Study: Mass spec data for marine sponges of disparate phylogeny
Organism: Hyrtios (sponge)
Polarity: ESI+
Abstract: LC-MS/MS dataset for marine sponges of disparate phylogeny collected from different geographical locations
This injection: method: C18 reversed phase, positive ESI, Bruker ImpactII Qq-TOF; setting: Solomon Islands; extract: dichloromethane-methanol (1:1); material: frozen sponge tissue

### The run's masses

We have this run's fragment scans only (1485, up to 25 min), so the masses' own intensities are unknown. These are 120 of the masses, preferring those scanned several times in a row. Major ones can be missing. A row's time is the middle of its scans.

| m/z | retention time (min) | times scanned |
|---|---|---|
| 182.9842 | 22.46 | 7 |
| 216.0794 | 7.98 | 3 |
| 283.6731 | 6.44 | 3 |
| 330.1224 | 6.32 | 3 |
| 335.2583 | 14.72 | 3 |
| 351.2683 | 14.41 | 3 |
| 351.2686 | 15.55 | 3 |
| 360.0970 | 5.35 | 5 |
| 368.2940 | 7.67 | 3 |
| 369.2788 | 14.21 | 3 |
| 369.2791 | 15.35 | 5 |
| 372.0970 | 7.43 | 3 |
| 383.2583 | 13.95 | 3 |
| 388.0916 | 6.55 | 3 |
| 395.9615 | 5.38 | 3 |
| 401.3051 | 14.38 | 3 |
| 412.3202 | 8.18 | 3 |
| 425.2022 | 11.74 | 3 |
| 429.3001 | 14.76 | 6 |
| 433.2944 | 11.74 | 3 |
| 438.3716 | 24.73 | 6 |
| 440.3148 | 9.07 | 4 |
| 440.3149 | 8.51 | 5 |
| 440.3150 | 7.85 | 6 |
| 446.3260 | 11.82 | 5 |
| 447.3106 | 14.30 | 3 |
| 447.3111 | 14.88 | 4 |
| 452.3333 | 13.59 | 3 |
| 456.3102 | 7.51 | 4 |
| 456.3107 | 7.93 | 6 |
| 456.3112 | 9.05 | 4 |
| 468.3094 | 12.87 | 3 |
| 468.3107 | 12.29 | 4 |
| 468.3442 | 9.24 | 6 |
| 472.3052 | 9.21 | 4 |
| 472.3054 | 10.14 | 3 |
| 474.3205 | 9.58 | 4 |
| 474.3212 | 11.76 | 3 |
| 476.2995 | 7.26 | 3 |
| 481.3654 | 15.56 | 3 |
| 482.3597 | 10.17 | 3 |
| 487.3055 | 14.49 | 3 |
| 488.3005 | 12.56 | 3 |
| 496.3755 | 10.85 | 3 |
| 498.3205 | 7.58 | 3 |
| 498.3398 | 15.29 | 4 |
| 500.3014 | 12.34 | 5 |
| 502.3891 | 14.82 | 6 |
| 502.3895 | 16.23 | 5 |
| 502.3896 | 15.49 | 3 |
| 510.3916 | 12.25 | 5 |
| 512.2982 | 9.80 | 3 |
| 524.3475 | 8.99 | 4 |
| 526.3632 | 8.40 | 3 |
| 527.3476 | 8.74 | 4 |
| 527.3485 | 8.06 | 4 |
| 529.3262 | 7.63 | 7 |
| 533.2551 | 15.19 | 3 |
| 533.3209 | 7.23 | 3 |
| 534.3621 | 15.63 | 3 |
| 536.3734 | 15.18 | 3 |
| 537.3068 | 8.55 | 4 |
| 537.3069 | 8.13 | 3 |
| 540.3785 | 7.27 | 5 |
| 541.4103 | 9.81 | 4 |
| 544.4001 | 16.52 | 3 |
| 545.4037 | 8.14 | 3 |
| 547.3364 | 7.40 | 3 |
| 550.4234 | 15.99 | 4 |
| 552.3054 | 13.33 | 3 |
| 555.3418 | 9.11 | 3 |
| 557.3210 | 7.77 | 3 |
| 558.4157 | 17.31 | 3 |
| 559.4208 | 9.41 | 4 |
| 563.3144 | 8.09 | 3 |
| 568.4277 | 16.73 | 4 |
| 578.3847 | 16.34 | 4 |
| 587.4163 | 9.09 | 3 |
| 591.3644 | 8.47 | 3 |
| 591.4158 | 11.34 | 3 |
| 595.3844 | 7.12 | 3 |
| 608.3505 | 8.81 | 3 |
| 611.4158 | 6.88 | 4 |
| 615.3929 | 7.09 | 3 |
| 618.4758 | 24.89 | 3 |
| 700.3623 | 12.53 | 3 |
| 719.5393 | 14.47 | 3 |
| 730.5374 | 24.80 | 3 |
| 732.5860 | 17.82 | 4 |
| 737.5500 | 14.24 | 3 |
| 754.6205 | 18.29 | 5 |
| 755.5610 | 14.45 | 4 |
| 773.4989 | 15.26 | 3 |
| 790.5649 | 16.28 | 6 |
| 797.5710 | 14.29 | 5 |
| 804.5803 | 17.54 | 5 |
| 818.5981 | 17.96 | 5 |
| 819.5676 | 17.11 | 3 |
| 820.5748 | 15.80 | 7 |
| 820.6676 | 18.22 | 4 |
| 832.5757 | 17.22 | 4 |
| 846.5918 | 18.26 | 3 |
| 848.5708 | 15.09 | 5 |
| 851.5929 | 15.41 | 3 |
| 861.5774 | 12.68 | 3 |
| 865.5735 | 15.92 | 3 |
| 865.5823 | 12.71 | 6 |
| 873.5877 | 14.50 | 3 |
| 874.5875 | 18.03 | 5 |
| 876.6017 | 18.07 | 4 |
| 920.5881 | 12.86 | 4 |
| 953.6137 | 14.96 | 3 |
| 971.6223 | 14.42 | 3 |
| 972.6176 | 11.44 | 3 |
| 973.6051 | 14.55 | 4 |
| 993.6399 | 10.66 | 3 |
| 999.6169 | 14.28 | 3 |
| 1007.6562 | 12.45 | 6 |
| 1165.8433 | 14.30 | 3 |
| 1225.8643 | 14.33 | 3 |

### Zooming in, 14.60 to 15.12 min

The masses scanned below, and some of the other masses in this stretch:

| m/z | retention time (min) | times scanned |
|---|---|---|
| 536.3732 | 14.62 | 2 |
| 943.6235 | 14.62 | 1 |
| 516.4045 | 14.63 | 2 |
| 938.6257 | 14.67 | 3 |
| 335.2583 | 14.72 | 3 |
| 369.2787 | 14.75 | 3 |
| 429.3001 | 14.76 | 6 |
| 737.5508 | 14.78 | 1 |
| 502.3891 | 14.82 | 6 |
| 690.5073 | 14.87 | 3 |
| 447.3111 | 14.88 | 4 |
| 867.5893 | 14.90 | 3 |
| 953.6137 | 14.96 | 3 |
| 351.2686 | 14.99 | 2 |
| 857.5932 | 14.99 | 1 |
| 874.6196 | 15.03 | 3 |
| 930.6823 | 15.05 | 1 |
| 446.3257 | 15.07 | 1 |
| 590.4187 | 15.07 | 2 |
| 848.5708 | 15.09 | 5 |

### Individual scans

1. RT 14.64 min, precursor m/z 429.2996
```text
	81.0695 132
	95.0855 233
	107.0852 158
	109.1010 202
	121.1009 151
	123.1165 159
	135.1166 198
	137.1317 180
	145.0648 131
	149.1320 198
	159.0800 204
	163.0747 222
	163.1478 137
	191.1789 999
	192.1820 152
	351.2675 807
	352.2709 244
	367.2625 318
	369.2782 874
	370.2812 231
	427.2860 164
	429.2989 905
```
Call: The ion is C27H41O4+. (p = 1.00).
Fragment ions:
429.2989 = precursor
369.2782 = C25H37O2+ loss of C2H4O2
367.2625 = C25H35O2+ loss of C2H6O2
351.2675 = C25H35O+ loss of C2H6O3
163.1478 = C12H19+
163.0747 = C10H11O2+
159.0800 = C11H11O+
149.1320 = C11H17+
145.0648 = C10H9O+
137.1317 = C10H17+
135.1166 = C10H15+
123.1165 = C9H15+
121.1009 = C9H13+
109.1010 = C8H13+
107.0852 = C8H11+
95.0855 = C7H11+
81.0695 = C6H9+
Structure candidates for C27H40O4 [M+H]+, most likely first:
CC(=O)OC1CC2C3(C)CCCC(C)(C)C3CCC2(C)C2CC=C(C=O)C(C=O)C12C, p=0.34
something else, p=0.66

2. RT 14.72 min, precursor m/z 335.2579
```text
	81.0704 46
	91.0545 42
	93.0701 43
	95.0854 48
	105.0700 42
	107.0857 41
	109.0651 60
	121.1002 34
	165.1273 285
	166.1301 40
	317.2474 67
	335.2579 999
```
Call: The ion is C21H35O3+. (p = 0.99).
Fragment ions:
335.2579 = precursor
317.2474 = C21H33O2+ loss of H2O
165.1273 = C11H17O+ loss of C10H18O2
121.1002 = C9H13+
109.0651 = C7H9O+
107.0857 = C8H11+
105.0700 = C8H9+
95.0854 = C7H11+
93.0701 = C7H9+
91.0545 = C7H7+
81.0704 = C6H9+

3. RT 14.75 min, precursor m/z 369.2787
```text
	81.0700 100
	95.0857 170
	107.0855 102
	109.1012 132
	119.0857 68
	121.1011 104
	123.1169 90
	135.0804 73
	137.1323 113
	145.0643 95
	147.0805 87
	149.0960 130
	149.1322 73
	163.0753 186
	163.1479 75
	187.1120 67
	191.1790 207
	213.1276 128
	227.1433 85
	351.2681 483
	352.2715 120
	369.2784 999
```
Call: The ion is C25H37O2+. (p = 1.00).
Fragment ions:
369.2784 = precursor
351.2681 = C25H35O+ loss of H2O
227.1433 = C16H19O+ loss of C9H18O
213.1276 = C15H17O+ loss of C10H20O
187.1120 = C13H15O+ loss of C12H22O
163.1479 = C12H19+
163.0753 = C10H11O2+
149.1322 = C11H17+
149.0960 = C10H13O+
147.0805 = C10H11O+
145.0643 = C10H9O+
137.1323 = C10H17+
135.0804 = C9H11O+
123.1169 = C9H15+
121.1011 = C9H13+
119.0857 = C9H11+
109.1012 = C8H13+
107.0855 = C8H11+
95.0857 = C7H11+
81.0700 = C6H9+

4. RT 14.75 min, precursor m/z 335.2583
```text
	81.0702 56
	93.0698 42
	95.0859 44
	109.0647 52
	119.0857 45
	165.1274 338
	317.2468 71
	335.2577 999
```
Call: The ion is C21H35O3+. (p = 0.99).
Fragment ions:
335.2577 = precursor
317.2468 = C21H33O2+ loss of H2O
165.1274 = C11H17O+ loss of C10H18O2
119.0857 = C9H11+
109.0647 = C7H9O+
95.0859 = C7H11+
93.0698 = C7H9+
81.0702 = C6H9+

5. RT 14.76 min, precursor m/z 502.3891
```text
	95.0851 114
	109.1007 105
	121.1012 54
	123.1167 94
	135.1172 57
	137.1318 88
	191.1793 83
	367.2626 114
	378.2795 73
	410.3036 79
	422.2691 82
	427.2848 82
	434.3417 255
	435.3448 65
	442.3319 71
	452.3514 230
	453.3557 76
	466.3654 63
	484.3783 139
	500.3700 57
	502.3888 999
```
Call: The ion is C31H52NO4+. (p = 1.00).
Fragment ions:
502.3888 = precursor
484.3783 = C31H50NO3+ loss of H2O
466.3654 = C31H48NO2+ loss of 2 H2O
452.3514 = C30H46NO2+
442.3319 = C28H44NO3+ loss of C3H8O
434.3417 = C30H44NO+
137.1318 = C10H17+
135.1172 = C10H15+
123.1167 = C9H15+
121.1012 = C9H13+
109.1007 = C8H13+
95.0851 = C7H11+

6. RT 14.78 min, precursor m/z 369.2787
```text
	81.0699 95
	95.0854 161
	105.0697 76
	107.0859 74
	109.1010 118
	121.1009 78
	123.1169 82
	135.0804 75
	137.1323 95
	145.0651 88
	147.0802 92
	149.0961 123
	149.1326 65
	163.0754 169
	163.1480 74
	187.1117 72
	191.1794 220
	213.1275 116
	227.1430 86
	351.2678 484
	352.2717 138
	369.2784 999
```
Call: The ion is C25H37O2+. (p = 1.00).
Fragment ions:
369.2784 = precursor
351.2678 = C25H35O+ loss of H2O
227.1430 = C16H19O+ loss of C9H18O
213.1275 = C15H17O+ loss of C10H20O
187.1117 = C13H15O+ loss of C12H22O
163.1480 = C12H19+
163.0754 = C10H11O2+
149.1326 = C11H17+
149.0961 = C10H13O+
147.0802 = C10H11O+
145.0651 = C10H9O+
137.1323 = C10H17+
135.0804 = C9H11O+
123.1169 = C9H15+
121.1009 = C9H13+
109.1010 = C8H13+
107.0859 = C8H11+
105.0697 = C8H9+
95.0854 = C7H11+
81.0699 = C6H9+

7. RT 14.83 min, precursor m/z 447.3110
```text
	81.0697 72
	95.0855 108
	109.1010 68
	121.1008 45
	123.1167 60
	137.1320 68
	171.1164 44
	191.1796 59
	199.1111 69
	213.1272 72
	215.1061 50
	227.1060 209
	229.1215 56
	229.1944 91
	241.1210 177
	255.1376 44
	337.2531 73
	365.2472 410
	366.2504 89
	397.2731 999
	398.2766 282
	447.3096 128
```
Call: Ion C27H43O5+, likely [M+H]+ of C27H42O5; structure open. (p = 0.95).
Fragment ions:
447.3096 = precursor
397.2731 = C26H37O3+
365.2472 = C25H33O2+
337.2531 = C24H33O+
241.1210 = C16H17O2+
229.1944 = C17H25+
229.1215 = C15H17O2+
227.1060 = C15H15O2+
215.1061 = C14H15O2+
213.1272 = C15H17O+
199.1111 = C14H15O+
171.1164 = C13H15+
137.1320 = C10H17+
123.1167 = C9H15+
121.1008 = C9H13+
109.1010 = C8H13+
95.0855 = C7H11+
81.0697 = C6H9+

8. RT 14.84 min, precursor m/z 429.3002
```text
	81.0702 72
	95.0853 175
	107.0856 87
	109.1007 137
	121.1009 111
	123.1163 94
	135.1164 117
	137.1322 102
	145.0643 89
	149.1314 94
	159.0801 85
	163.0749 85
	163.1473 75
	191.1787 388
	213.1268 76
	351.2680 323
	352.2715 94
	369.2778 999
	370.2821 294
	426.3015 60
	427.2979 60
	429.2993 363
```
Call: The ion is C27H41O4+. (p = 1.00).
Fragment ions:
429.2993 = precursor
369.2778 = C25H37O2+ loss of C2H4O2
351.2680 = C25H35O+ loss of C2H6O3
213.1268 = C15H17O+
163.1473 = C12H19+
163.0749 = C10H11O2+
159.0801 = C11H11O+
149.1314 = C11H17+
145.0643 = C10H9O+
137.1322 = C10H17+
135.1164 = C10H15+
123.1163 = C9H15+
121.1009 = C9H13+
109.1007 = C8H13+
107.0856 = C8H11+
95.0853 = C7H11+
81.0702 = C6H9+
Structure candidates for C27H40O4 [M+H]+, most likely first:
CC(=O)OC1CC2C3(C)CCCC(C)(C)C3CCC2(C)C2CC=C(C=O)C(C=O)C12C, p=0.34
something else, p=0.66

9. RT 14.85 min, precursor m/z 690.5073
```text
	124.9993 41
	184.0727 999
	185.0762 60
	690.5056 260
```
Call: [M+H]+ of PC 29:1, C37H72NO8P (rule-based lipid annotation). Sum composition; the individual chains are not resolved.
Fragment ions:
690.5056 = precursor
184.0727 = C5H15NO4P+
124.9993 = C2H6O4P+

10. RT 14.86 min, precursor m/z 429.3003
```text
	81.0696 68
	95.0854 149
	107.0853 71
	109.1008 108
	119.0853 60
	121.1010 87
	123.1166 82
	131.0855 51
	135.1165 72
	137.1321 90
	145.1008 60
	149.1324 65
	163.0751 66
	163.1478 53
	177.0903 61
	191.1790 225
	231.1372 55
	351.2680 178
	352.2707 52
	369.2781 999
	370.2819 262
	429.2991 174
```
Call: The ion is C27H41O4+. (p = 1.00).
Fragment ions:
429.2991 = precursor
369.2781 = C25H37O2+ loss of C2H4O2
351.2680 = C25H35O+ loss of C2H6O3
231.1372 = C15H19O2+ loss of C12H22O2
177.0903 = C11H13O2+
163.1478 = C12H19+
163.0751 = C10H11O2+
149.1324 = C11H17+
145.1008 = C11H13+
137.1321 = C10H17+
135.1165 = C10H15+
131.0855 = C10H11+
123.1166 = C9H15+
121.1010 = C9H13+
119.0853 = C9H11+
109.1008 = C8H13+
107.0853 = C8H11+
95.0854 = C7H11+
81.0696 = C6H9+
Structure candidates for C27H40O4 [M+H]+, most likely first:
CC(=O)OC1CC2C3(C)CCCC(C)(C)C3CCC2(C)C2CC=C(C=O)C(C=O)C12C, p=0.34
something else, p=0.66

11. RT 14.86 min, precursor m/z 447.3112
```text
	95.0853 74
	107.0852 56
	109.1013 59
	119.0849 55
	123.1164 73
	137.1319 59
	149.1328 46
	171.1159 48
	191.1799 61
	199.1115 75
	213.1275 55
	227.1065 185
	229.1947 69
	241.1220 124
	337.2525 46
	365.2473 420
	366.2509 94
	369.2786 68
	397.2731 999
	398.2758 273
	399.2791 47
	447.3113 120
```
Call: Ion C27H43O5+, likely [M+H]+ of C27H42O5; structure open. (p = 0.95).
Fragment ions:
447.3113 = precursor
397.2731 = C26H37O3+
369.2786 = C25H37O2+ loss of C2H6O3
365.2473 = C25H33O2+
337.2525 = C24H33O+
241.1220 = C16H17O2+
229.1947 = C17H25+
227.1065 = C15H15O2+
213.1275 = C15H17O+
199.1115 = C14H15O+
171.1159 = C13H15+
149.1328 = C11H17+
137.1319 = C10H17+
123.1164 = C9H15+
119.0849 = C9H11+
109.1013 = C8H13+
107.0852 = C8H11+
95.0853 = C7H11+

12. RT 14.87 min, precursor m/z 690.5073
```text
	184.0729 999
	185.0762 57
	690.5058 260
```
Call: Lipid: PC 29:1 (C37H72NO8P, [M+H]+). Only the total of carbons and double bonds is known.
Fragment ions:
690.5058 = precursor
184.0729 = C5H15NO4P+

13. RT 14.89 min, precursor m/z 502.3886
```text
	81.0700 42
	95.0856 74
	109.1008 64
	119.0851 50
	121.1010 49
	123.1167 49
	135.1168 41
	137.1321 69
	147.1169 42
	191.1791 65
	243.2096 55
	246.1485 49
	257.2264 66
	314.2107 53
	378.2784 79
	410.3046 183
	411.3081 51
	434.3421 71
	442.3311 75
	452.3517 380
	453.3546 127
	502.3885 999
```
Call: Tentative composition C31H52NO4+. (p = 0.78).
Fragment ions:
502.3885 = precursor
452.3517 = C30H46NO2+
442.3311 = C28H44NO3+ loss of C3H8O
434.3421 = C30H44NO+
314.2107 = C20H28NO2+ loss of C11H24O2
257.2264 = C19H29+
246.1485 = C15H20NO2+
243.2096 = C18H27+
147.1169 = C11H15+
137.1321 = C10H17+
135.1168 = C10H15+
123.1167 = C9H15+
121.1010 = C9H13+
119.0851 = C9H11+
109.1008 = C8H13+
95.0856 = C7H11+
81.0700 = C6H9+

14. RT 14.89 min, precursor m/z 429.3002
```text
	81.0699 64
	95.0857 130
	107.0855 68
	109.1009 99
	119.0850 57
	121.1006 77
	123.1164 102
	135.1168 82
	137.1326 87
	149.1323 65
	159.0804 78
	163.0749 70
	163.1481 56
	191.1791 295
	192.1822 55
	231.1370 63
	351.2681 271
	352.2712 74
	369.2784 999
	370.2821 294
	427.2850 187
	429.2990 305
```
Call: The ion is C27H41O4+. (p = 1.00).
Fragment ions:
429.2990 = precursor
369.2784 = C25H37O2+ loss of C2H4O2
351.2681 = C25H35O+ loss of C2H6O3
231.1370 = C15H19O2+ loss of C12H22O2
163.1481 = C12H19+
163.0749 = C10H11O2+
159.0804 = C11H11O+
149.1323 = C11H17+
137.1326 = C10H17+
135.1168 = C10H15+
123.1164 = C9H15+
121.1006 = C9H13+
119.0850 = C9H11+
109.1009 = C8H13+
107.0855 = C8H11+
95.0857 = C7H11+
81.0699 = C6H9+
Structure candidates for C27H40O4 [M+H]+, most likely first:
CC(=O)OC1CC2C3(C)CCCC(C)(C)C3CCC2(C)C2CC=C(C=O)C(C=O)C12C, p=0.34
something else, p=0.66

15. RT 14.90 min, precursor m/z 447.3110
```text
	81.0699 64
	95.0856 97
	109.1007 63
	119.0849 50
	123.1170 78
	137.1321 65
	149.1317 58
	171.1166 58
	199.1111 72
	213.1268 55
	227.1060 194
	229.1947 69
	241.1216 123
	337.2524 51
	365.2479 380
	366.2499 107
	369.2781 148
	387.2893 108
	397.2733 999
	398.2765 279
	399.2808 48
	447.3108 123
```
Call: Ion C27H43O5+, likely [M+H]+ of C27H42O5; structure open. (p = 0.95).
Fragment ions:
447.3108 = precursor
397.2733 = C26H37O3+
387.2893 = C25H39O3+ loss of C2H4O2
369.2781 = C25H37O2+ loss of C2H6O3
365.2479 = C25H33O2+
337.2524 = C24H33O+
241.1216 = C16H17O2+
229.1947 = C17H25+
227.1060 = C15H15O2+
213.1268 = C15H17O+
199.1111 = C14H15O+
171.1166 = C13H15+
149.1317 = C11H17+
137.1321 = C10H17+
123.1170 = C9H15+
119.0849 = C9H11+
109.1007 = C8H13+
95.0856 = C7H11+
81.0699 = C6H9+

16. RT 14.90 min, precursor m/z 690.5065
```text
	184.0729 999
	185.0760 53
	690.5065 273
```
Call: phosphatidylcholine; PC 29:1; C37H72NO8P; [M+H]+.
Fragment ions:
690.5065 = precursor
184.0729 = C5H15NO4P+

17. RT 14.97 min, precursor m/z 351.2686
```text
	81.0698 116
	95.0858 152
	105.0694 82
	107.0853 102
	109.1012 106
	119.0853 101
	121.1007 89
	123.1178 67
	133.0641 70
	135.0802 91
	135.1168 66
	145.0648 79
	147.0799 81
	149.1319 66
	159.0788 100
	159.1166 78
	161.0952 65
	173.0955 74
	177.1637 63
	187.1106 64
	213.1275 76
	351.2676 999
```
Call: The ion is C25H35O+. (p = 0.96).
Fragment ions:
351.2676 = precursor
213.1275 = C15H17O+ loss of C10H18
187.1106 = C13H15O+ loss of C12H20
177.1637 = C13H21+ loss of C12H14O
173.0955 = C12H13O+ loss of C13H22
161.0952 = C11H13O+ loss of C14H22
159.1166 = C12H15+ loss of C13H20O
149.1319 = C11H17+
147.0799 = C10H11O+
145.0648 = C10H9O+
135.1168 = C10H15+
135.0802 = C9H11O+
133.0641 = C9H9O+
123.1178 = C9H15+
121.1007 = C9H13+
119.0853 = C9H11+
109.1012 = C8H13+
107.0853 = C8H11+
105.0694 = C8H9+
95.0858 = C7H11+
81.0698 = C6H9+

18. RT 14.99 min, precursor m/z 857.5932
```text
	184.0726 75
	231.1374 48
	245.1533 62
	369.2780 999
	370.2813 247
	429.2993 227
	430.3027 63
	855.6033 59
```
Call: Tentative composition C54H81O8+. (p = 0.50).
Fragment ions:
429.2993 = C27H41O4+
369.2780 = C25H37O2+
245.1533 = C16H21O2+
231.1374 = C15H19O2+

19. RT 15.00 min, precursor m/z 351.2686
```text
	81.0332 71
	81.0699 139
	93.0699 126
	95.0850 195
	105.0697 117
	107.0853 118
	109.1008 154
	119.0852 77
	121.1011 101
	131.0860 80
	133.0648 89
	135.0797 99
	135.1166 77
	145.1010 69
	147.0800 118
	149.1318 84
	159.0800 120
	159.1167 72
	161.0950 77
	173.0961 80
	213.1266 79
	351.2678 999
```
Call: Tentative composition C25H35O+. (p = 0.83).
Fragment ions:
351.2678 = precursor
213.1266 = C15H17O+ loss of C10H18
173.0961 = C12H13O+ loss of C13H22
161.0950 = C11H13O+ loss of C14H22
159.1167 = C12H15+ loss of C13H20O
159.0800 = C11H11O+ loss of C14H24
149.1318 = C11H17+
147.0800 = C10H11O+
145.1010 = C11H13+
135.1166 = C10H15+
135.0797 = C9H11O+
133.0648 = C9H9O+
131.0860 = C10H11+
121.1011 = C9H13+
119.0852 = C9H11+
109.1008 = C8H13+
107.0853 = C8H11+
105.0697 = C8H9+
95.0850 = C7H11+
93.0699 = C7H9+
81.0699 = C6H9+
81.0332 = C5H5O+

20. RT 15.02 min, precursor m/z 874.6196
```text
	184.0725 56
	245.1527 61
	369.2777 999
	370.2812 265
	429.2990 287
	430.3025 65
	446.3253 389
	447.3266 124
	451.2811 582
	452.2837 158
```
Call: Ion C54H84NO8+, likely [2M+NH4]+ of C27H40O4; structure open. This ion alone may not settle the call. (p = 0.91).
Fragment ions:
451.2811 = C29H39O4+
446.3253 = C27H44NO4+
429.2990 = C27H41O4+
369.2777 = C25H37O2+
245.1527 = C16H21O2+

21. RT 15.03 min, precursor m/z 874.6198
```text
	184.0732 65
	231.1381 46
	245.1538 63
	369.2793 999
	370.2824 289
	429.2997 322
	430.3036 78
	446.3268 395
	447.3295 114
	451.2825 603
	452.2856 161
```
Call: Ion C54H84NO8+, likely [2M+NH4]+ of C27H40O4; structure open. This ion alone may not settle the call. (p = 0.92).
Fragment ions:
451.2825 = C29H39O4+
446.3268 = C27H44NO4+
429.2997 = C27H41O4+
369.2793 = C25H37O2+
245.1538 = C16H21O2+
231.1381 = C15H19O2+

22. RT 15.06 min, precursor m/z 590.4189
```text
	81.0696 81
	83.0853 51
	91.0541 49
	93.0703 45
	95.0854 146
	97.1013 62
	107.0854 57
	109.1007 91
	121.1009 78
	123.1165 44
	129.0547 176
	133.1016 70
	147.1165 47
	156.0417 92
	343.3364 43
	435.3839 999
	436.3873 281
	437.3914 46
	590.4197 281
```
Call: The ion is C31H61NO7P+. (p = 0.96). Likely class: Glycerophospholipids.
Fragment ions:
590.4197 = precursor
435.3839 = C28H51O3+ loss of C3H10NO4P
343.3364 = C25H43+
156.0417 = C3H11NO4P+
147.1165 = C11H15+
133.1016 = C10H13+
129.0547 = C6H9O3+
123.1165 = C9H15+
121.1009 = C9H13+
109.1007 = C8H13+
107.0854 = C8H11+
97.1013 = C7H13+
95.0854 = C7H11+
93.0703 = C7H9+
91.0541 = C7H7+
83.0853 = C6H11+
81.0696 = C6H9+

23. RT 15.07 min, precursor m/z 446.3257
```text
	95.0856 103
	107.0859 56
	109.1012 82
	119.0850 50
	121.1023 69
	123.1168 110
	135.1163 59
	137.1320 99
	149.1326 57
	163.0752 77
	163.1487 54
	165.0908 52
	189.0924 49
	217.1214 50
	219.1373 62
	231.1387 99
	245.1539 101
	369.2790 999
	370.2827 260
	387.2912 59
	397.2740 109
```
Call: Comes out with scan 20, and together they fit one molecule, C27H40O4, as [2M+NH4]+ there and [M+NH4]+ here. So this ion is probably C27H44NO4+.
Fragment ions:
397.2740 = C26H37O3+
387.2912 = C25H39O3+ loss of C2H5NO
369.2790 = C25H37O2+ loss of C2H7NO2
245.1539 = C16H21O2+
231.1387 = C15H19O2+
219.1373 = C14H19O2+
217.1214 = C14H17O2+
165.0908 = C10H13O2+
163.1487 = C12H19+
163.0752 = C10H11O2+
149.1326 = C11H17+
137.1320 = C10H17+
135.1163 = C10H15+
123.1168 = C9H15+
121.1023 = C9H13+
119.0850 = C9H11+
109.1012 = C8H13+
107.0859 = C8H11+
95.0856 = C7H11+
Structure candidates for C27H40O4 [M+NH4]+, most likely first:
CC(=O)OC1CC2C3(C)CCCC(C)(C)C3CCC2(C)C2CCC3=C(COC3=O)C12C, p=0.21
CC(=O)OC1CC2C3(C)CCCC(C)(C)C3CCC2(C)C2CC=C(C=O)C(C=O)C12C, p=0.15
something else, p=0.64

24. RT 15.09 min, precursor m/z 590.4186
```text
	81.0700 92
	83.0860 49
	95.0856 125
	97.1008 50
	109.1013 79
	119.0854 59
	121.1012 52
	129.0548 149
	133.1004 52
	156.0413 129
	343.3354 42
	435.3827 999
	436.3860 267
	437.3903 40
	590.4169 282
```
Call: Tentatively the lipid LPE 26:2 (C31H60NO7P, [M+H]+). (p = 0.68).
Fragment ions:
590.4169 = precursor
435.3827 = C28H51O3+ loss of C3H10NO4P
343.3354 = C25H43+
156.0413 = C3H11NO4P+
133.1004 = C10H13+
129.0548 = C6H9O3+
121.1012 = C9H13+
119.0854 = C9H11+
109.1013 = C8H13+
97.1008 = C7H13+
95.0856 = C7H11+
83.0860 = C6H11+
81.0700 = C6H9+

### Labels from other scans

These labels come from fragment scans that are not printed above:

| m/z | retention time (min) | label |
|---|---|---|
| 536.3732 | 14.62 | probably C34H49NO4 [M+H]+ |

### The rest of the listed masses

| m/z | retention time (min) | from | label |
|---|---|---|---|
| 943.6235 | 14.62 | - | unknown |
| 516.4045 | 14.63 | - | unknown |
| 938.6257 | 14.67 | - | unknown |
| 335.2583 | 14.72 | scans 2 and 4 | C21H35O3+ |
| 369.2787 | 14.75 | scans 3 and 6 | C25H37O2+ |
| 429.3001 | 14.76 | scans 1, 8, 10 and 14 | C27H41O4+ |
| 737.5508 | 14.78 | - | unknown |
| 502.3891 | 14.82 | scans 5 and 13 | C31H52NO4+ |
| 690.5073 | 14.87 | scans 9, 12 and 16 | PC 29:1, C37H72NO8P [M+H]+ |
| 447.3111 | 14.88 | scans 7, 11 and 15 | probably C27H42O5 [M+H]+ |
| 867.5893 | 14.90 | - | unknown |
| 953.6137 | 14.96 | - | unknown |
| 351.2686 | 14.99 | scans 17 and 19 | C25H35O+ |
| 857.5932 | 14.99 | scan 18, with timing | probably [2M+H]+ of the molecule that gives 446.3257 (C27H40O4) |
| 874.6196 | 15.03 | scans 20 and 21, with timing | probably [2M+NH4]+ of the molecule that gives 446.3257 (C27H40O4) |
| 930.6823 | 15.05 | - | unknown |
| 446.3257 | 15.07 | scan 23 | probably C27H40O4 [M+NH4]+ |
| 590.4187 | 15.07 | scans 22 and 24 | tentatively LPE 26:2, C31H60NO7P [M+H]+ |
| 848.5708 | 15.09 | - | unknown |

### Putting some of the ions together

- At 15.07 min, 3 masses probably come from one molecule, C27H40O4: 446.3257 [M+NH4]+, 857.5932 [2M+H]+ and 874.6196 [2M+NH4]+.